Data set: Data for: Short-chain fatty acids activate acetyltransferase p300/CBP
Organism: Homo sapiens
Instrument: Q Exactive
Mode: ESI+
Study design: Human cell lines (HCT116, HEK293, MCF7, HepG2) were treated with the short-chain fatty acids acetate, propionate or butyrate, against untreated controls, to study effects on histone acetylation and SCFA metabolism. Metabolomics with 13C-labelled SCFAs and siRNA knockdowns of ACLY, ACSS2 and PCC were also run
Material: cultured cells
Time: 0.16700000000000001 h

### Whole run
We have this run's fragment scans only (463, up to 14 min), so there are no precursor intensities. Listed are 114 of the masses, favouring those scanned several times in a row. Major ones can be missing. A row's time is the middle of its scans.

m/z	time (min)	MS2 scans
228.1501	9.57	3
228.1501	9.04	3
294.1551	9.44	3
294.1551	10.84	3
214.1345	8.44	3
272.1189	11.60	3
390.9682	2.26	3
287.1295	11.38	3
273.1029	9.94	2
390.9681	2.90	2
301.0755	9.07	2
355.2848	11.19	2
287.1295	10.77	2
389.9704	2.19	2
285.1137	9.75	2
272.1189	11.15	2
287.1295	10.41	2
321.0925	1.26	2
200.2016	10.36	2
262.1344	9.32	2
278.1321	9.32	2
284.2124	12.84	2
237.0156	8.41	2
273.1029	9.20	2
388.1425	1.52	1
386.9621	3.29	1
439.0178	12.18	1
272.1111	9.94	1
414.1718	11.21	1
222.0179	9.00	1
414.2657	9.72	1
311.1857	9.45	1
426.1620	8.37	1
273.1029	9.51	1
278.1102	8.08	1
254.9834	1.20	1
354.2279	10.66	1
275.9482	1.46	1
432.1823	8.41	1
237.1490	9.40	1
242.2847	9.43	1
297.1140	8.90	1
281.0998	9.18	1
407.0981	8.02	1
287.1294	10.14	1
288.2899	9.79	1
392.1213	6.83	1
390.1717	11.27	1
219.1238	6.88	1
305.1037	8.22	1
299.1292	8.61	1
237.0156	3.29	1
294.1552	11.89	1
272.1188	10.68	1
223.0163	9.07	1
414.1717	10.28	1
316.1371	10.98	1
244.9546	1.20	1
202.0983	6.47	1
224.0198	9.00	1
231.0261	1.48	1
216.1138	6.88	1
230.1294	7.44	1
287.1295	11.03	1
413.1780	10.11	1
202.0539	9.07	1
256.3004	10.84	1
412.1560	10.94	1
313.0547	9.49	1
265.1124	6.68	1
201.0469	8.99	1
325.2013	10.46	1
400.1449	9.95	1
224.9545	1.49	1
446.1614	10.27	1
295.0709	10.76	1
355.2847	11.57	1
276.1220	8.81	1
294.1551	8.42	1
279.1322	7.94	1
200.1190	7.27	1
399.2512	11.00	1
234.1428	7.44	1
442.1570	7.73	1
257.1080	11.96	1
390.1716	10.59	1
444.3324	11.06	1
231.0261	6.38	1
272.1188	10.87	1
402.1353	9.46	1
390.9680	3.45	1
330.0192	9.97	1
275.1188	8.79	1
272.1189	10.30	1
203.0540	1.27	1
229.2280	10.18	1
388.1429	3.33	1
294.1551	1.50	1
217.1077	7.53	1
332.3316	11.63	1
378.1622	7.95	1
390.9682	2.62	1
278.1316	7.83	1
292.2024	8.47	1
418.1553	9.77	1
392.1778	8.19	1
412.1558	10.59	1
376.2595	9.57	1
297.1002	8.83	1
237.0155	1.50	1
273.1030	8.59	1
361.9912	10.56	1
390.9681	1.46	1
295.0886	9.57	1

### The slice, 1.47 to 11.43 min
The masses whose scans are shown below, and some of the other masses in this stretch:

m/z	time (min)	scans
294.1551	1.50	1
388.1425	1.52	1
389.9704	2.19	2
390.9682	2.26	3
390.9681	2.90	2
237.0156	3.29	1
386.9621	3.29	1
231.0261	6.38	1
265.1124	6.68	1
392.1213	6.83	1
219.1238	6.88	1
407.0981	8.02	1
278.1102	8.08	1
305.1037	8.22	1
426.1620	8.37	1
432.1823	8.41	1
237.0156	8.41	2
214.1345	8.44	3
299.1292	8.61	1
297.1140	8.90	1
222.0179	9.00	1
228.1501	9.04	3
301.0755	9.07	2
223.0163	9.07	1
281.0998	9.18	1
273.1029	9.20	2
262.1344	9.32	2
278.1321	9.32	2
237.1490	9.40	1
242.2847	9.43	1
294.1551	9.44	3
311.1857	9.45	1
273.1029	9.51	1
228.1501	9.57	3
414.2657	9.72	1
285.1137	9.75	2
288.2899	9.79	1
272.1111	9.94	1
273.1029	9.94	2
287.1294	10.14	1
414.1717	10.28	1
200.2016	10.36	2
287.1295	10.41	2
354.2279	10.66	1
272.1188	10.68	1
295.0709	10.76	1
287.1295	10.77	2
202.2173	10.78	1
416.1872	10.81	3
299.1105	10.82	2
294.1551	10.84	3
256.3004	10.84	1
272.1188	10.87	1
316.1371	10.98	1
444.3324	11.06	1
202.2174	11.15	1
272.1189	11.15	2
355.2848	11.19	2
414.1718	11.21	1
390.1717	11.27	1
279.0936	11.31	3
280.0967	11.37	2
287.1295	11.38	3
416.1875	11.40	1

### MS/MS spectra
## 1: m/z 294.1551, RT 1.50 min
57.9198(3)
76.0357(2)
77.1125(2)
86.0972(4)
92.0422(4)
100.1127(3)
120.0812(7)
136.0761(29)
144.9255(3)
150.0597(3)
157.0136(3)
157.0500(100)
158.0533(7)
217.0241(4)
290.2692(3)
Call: The ion is C12H24NO7+. Estimated probability 1.00. Class: Carboxylic acids and derivatives.

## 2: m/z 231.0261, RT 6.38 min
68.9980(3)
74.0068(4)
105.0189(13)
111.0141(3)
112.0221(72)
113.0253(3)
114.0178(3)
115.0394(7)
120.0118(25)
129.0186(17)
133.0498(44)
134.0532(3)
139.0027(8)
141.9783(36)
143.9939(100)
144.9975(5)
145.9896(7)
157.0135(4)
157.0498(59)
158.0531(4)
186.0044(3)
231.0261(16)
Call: C8H11N2O2S2+; most likely C8H10N2O2S2 as [M+H]+. No structure assigned. Estimated probability 1.00.
Possible structures for C8H10N2O2S2 [M+H]+ (probability):
2-amino-3-(pyridin-2-yldisulfanyl)propanoic acid, NC(CSSc1ccccn1)C(=O)O (52%)
other (48%)
Peak assignments:
m/z 231.0261 C8H11N2O2S2+ (precursor)
m/z 143.9939 C5H6NS2+
m/z 141.9783 C5H4NS2+
m/z 120.0118 C3H6NO2S+
m/z 112.0221 C5H6NS+

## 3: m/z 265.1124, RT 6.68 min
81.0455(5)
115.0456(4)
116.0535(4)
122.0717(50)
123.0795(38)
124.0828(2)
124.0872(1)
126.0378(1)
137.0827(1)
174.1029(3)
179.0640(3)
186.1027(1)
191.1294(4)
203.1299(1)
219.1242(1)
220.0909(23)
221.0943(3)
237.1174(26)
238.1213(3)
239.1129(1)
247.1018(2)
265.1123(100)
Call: The ion is C12H17N4OS+. Estimated probability 0.93.
Peak assignments:
m/z 265.1123 C12H17N4OS+ (precursor)
m/z 247.1018 C12H15N4S+
m/z 237.1174 C11H17N4S+
m/z 220.0909 C11H14N3S+
m/z 191.1294 C10H15N4+
m/z 179.0640 C9H11N2S+
m/z 174.1029 C10H12N3+
m/z 123.0795 C6H9N3+•
m/z 122.0717 C6H8N3+
m/z 116.0535 C5H10NS+
m/z 81.0455 C4H5N2+

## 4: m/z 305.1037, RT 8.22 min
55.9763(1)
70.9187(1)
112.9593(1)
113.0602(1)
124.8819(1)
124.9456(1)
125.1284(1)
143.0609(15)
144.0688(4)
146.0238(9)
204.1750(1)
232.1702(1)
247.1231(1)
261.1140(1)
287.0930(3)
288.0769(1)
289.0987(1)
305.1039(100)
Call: C17H13N4O2+; most likely C17H12N4O2 as [M+H]+. No structure assigned. Estimated probability 0.91. Class: Diazanaphthalenes.
Possible structures for C17H12N4O2 [M+H]+ (probability):
O=c1[nH]c2ccccc2c(=O)n1N=Cc1c[nH]c2ccccc12 (19%)
O=c1[nH]c2ccccc2c(=O)n1Nc1ccc2ccccc2n1 (in silico) (14%)
other (67%)
Peak assignments:
m/z 305.1039 C17H13N4O2+ (precursor)
m/z 288.0769 C17H10N3O2+
m/z 287.0930 C17H11N4O+
m/z 261.1140 C16H13N4+
m/z 144.0688 C9H8N2+•
m/z 143.0609 C9H7N2+

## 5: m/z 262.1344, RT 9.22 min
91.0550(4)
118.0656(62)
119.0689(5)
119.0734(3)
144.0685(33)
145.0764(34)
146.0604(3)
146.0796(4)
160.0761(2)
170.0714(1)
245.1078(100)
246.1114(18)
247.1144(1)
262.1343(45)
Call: C17H16N3+; most likely C17H15N3 as [M+H]+. No structure assigned. Estimated probability 0.98.
Possible structures for C17H15N3 [M+H]+ (probability):
N-[(E)-(2-methylphenyl)methylideneamino]quinolin-2-amine, Cc1ccccc1C=NNc1ccc2ccccc2n1 (47%)
N-[(E)-(4-methylphenyl)methylideneamino]quinolin-2-amine, Cc1ccc(C=NNc2ccc3ccccc3n2)cc1 (19%)
other (34%)
Peak assignments:
m/z 262.1343 C17H16N3+ (precursor)
m/z 245.1078 C17H13N2+
m/z 145.0764 C9H9N2+
m/z 144.0685 C9H8N2+•
m/z 118.0656 C8H8N+

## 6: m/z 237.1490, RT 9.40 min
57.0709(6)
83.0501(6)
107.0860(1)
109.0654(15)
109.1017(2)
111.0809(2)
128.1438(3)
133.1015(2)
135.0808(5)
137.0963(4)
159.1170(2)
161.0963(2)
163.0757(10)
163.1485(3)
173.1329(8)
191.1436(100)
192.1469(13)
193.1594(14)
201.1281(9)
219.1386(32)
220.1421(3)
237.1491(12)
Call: C14H21O3+; most likely C14H20O3 as [M+H]+. No structure assigned. Estimated probability 0.97.
Peak assignments:
m/z 237.1491 C14H21O3+ (precursor)
m/z 219.1386 C14H19O2+
m/z 201.1281 C14H17O+
m/z 193.1594 C13H21O+
m/z 191.1436 C13H19O+
m/z 173.1329 C13H17+
m/z 163.0757 C10H11O2+
m/z 135.0808 C9H11O+
m/z 109.0654 C7H9O+
m/z 83.0501 C5H7O+
m/z 57.0709 C4H9+

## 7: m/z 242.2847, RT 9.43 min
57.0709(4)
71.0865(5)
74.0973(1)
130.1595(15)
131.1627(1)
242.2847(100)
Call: The ion is C16H36N+. Estimated probability 1.00. Class: Organonitrogen compounds.
Peak assignments:
m/z 242.2847 C16H36N+ (precursor)
m/z 130.1595 C8H20N+
m/z 74.0973 C4H12N+
m/z 71.0865 C5H11+
m/z 57.0709 C4H9+

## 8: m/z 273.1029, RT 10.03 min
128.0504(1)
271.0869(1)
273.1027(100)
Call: The ion is C18H13N2O+. Estimated probability 0.98.
Peak assignments:
m/z 273.1027 C18H13N2O+ (precursor)
m/z 128.0504 C9H6N+

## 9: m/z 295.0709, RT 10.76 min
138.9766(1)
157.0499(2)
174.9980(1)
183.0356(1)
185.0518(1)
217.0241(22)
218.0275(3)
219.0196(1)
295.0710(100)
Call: Likely Triphenylphosphine sulfide, S=P(c1ccccc1)(c1ccccc1)c1ccccc1 (C18H15PS, [M+H]+). Estimated probability 0.84. Class: Benzene and substituted derivatives.
Possible structures for C18H15PS [M+H]+ (probability):
Triphenylphosphine sulfide, S=P(c1ccccc1)(c1ccccc1)c1ccccc1 (84%)
2-diphenylphosphanylbenzenethiol, Sc1ccccc1P(c1ccccc1)c1ccccc1 (4%)
other (12%)
Peak assignments:
m/z 295.0710 C18H16PS+ (precursor)
m/z 217.0241 C12H10PS+ from *P(=S)(c1ccccc1)c1ccccc1

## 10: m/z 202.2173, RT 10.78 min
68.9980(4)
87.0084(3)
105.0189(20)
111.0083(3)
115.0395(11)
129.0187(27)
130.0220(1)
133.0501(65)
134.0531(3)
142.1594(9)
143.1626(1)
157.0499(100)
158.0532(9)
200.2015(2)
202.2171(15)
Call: Ion formula probably C12H28NO+. This spectrum alone may not be enough to confirm it. Some main peaks are unassigned, so the spectrum may be mixed.

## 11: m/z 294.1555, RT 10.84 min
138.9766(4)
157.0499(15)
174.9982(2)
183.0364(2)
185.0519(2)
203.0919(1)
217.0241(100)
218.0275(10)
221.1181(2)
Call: The ion is C12H24NO7+. A better scan would help confirm this. Some main peaks are unassigned, so the spectrum may be mixed.

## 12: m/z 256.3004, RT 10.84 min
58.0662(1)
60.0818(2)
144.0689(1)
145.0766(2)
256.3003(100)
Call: Likely Trimethyltetradecylammonium, CCCCCCCCCCCCCC[N+](C)(C)C or a close isomer (C17H38N, [M]+).

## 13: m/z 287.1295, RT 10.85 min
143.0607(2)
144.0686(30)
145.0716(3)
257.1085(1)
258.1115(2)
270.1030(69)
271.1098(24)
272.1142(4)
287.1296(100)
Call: Ion formula probably C18H15N4+. Estimated probability 0.67.
Possible structures for C18H14N4 [M+H]+ (probability):
Nc1ccc(-c2ccc(N)c3cccnc23)c2ncccc12 (in silico) (11%)
other (89%)
Peak assignments:
m/z 287.1296 C18H15N4+ (precursor)
m/z 270.1030 C18H12N3+
m/z 144.0686 C9H8N2+•

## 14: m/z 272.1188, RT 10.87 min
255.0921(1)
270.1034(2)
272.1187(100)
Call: C18H14N3+; most likely C18H13N3 as [M+H]+. No structure assigned.

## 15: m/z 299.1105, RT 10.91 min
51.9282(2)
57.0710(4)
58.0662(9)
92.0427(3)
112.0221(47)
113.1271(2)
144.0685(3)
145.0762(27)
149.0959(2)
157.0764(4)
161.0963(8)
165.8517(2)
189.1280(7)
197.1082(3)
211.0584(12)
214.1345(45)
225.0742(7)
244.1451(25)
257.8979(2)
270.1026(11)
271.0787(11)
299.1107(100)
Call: The ion is C12H20NaO7+. Some main peaks are unassigned, so the spectrum may be mixed.

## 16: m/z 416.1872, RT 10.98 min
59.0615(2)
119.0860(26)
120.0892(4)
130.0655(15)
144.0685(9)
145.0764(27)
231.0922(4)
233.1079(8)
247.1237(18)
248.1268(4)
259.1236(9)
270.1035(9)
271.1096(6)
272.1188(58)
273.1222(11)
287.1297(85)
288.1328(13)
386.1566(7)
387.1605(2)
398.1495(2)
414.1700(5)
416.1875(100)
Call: By mass alone: 145.0764 C9H9N2+, 130.0655 C9H8N+, 119.0860 C9H11+. Possible markers: 130.0655 (indole methylene). No formula scored well. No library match.

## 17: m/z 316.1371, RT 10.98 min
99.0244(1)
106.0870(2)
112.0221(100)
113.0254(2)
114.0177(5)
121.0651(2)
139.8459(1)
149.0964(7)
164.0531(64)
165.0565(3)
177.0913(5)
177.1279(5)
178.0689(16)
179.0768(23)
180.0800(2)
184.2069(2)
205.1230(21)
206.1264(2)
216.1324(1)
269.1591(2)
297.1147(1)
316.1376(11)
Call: Ion formula probably C12H23NNaO7+. Another ion of the same compound would help confirm this.

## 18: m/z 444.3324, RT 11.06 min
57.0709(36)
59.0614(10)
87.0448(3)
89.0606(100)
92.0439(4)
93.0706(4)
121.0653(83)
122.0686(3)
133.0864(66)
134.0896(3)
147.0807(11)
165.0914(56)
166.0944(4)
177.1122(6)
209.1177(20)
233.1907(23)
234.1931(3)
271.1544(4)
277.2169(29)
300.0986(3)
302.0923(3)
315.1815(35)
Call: Likely CC(C)(C)CC(C)(C)c1ccc(OCCOCCOCCOCCOCCO)cc1 (C24H42O6, [M+NH4]+). Estimated probability 0.75. Class: Benzene and substituted derivatives.
Possible structures for C24H42O6 [M+NH4]+ (probability):
CC(C)(C)CC(C)(C)c1ccc(OCCOCCOCCOCCOCCO)cc1 (75%)
other (25%)
Peak assignments:
m/z 315.1815 C16H27O6+ from *c1ccc(OCCOCCOCCOCCOCCO)cc1
m/z 233.1907 C16H25O+ from *CCOc1ccc(C(C)(C)CC(C)(C)C)cc1
m/z 209.1177 C12H17O3+
m/z 165.0914 C10H13O2+
m/z 147.0807 C10H11O+
m/z 121.0653 C8H9O+
m/z 93.0706 C7H9+
m/z 57.0709 C4H9+ from *C(C)(C)C

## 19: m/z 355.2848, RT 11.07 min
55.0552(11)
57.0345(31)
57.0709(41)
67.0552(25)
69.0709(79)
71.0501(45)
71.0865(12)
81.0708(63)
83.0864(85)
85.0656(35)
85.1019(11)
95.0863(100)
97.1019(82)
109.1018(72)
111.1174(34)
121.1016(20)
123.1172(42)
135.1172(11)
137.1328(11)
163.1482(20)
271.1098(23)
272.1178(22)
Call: C21H39O4+; most likely C21H38O4 as [M+H]+. No structure assigned. Estimated probability 0.70.
Peak assignments:
m/z 163.1482 C12H19+
m/z 137.1328 C10H17+
m/z 135.1172 C10H15+
m/z 123.1172 C9H15+
m/z 121.1016 C9H13+
m/z 111.1174 C8H15+
m/z 109.1018 C8H13+
m/z 97.1019 C7H13+
m/z 95.0863 C7H11+
m/z 85.1019 C6H13+
m/z 85.0656 C5H9O+
m/z 83.0864 C6H11+
m/z 81.0708 C6H9+
m/z 71.0865 C5H11+
m/z 71.0501 C4H7O+
m/z 69.0709 C5H9+
m/z 67.0552 C5H7+
m/z 57.0709 C4H9+
m/z 57.0345 C3H5O+
m/z 55.0552 C4H7+

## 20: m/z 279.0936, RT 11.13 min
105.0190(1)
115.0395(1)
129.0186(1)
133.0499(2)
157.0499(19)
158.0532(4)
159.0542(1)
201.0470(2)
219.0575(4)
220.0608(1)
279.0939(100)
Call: Ion formula probably C18H16OP+.

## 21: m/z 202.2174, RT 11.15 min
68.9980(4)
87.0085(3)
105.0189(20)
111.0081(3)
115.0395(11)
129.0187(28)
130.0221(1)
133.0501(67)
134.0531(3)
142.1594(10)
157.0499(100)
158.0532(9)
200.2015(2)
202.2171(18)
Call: Ion formula probably C12H28NO+. This spectrum alone may not be enough to confirm it. Some main peaks are unassigned, so the spectrum may be mixed.

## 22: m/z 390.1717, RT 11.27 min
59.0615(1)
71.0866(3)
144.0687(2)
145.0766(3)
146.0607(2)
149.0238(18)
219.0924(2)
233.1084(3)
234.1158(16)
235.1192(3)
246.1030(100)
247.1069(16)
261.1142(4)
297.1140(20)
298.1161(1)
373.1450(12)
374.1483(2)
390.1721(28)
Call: Ion formula probably C25H20N5+. Estimated probability 0.66.
Peak assignments:
m/z 390.1721 C25H20N5+ (precursor)
m/z 373.1450 C25H17N4+
m/z 297.1140 C19H13N4+
m/z 261.1142 C16H13N4+
m/z 246.1030 C16H12N3+
m/z 234.1158 C16H14N2+•

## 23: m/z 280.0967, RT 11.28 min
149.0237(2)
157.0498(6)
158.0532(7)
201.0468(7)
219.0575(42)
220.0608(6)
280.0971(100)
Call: Ion formula probably C18H16OP+. What was isolated is the M+1 isotope of that ion.

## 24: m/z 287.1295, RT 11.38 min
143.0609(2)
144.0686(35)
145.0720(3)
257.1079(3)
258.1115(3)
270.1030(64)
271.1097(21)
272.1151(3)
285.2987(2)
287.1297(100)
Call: Ion formula probably C18H15N4+. Estimated probability 0.67.
Peak assignments:
m/z 287.1297 C18H15N4+ (precursor)
m/z 270.1030 C18H12N3+
m/z 144.0686 C9H8N2+•

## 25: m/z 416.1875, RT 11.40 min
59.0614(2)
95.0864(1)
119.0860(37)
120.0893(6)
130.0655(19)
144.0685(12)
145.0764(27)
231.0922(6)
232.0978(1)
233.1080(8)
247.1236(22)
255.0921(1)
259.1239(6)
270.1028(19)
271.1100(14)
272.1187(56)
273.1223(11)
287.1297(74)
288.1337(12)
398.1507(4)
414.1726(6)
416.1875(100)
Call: By mass alone: 145.0764 C9H9N2+, 130.0655 C9H8N+, 119.0860 C9H11+. Possible markers: 130.0655 (indole methylene). No formula scored well. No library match.

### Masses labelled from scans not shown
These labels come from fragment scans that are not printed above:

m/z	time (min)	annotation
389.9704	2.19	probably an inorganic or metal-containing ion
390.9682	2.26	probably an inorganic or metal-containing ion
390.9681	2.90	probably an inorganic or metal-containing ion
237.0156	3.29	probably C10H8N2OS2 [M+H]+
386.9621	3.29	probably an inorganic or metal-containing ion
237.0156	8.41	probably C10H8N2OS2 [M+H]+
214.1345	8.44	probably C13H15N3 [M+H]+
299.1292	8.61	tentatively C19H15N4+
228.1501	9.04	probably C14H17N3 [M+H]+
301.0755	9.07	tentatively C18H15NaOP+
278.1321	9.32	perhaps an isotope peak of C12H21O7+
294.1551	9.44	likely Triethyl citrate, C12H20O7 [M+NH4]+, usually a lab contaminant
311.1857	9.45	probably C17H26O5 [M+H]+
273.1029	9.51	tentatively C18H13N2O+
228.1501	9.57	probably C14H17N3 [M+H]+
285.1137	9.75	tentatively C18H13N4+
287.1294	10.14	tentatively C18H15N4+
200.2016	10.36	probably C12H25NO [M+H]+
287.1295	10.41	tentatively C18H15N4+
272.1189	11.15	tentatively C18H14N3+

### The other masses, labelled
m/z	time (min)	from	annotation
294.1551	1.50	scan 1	C12H24NO7+
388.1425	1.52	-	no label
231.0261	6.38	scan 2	probably C8H10N2O2S2 [M+H]+
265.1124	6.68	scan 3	C12H17N4OS+
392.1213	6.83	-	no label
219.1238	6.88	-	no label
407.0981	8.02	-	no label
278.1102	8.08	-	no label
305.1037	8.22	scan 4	probably C17H12N4O2 [M+H]+
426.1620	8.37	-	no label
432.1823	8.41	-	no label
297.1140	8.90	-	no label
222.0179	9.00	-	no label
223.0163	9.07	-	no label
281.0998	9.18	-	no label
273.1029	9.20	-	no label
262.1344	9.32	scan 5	probably C17H15N3 [M+H]+
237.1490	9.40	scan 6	probably C14H20O3 [M+H]+
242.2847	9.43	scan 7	C16H36N+
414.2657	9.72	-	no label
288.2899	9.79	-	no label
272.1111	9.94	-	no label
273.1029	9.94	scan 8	C18H13N2O+
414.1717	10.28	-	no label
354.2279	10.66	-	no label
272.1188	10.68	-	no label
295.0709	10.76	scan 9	likely Triphenylphosphine sulfide, C18H15PS [M+H]+, usually a lab contaminant
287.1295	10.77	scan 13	tentatively C18H15N4+
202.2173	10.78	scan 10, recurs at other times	tentatively C12H28NO+ (the spectrum may be mixed) (perhaps background, or a peak's tail)
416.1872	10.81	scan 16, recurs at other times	no label (perhaps background, or a peak's tail)
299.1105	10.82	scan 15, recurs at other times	probably C12H20NaO7+ (the spectrum may be mixed) (perhaps background, or a peak's tail)
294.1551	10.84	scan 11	probably C12H24NO7+ (the spectrum may be mixed)
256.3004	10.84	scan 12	likely Trimethyltetradecylammonium or an isomer, C17H38N [M]+, usually a lab contaminant
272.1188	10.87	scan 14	probably C18H13N3 [M+H]+
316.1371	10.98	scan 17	tentatively C12H23NNaO7+
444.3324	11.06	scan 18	likely CC(C)(C)CC(C)(C)c1ccc(OCCOCCOCCOCCOCCO)cc1, C24H42O6 [M+NH4]+, usually a lab contaminant
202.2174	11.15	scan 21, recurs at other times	tentatively C12H28NO+ (the spectrum may be mixed) (perhaps background, or a peak's tail)
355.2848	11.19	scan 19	probably C21H38O4 [M+H]+
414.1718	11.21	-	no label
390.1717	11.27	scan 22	tentatively C25H20N5+
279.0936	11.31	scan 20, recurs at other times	tentatively C18H16OP+ (perhaps background, or a peak's tail)
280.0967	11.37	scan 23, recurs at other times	perhaps an isotope peak of C18H16OP+ (perhaps background, or a peak's tail)
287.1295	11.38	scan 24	tentatively C18H15N4+
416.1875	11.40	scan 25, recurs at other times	no label (perhaps background, or a peak's tail)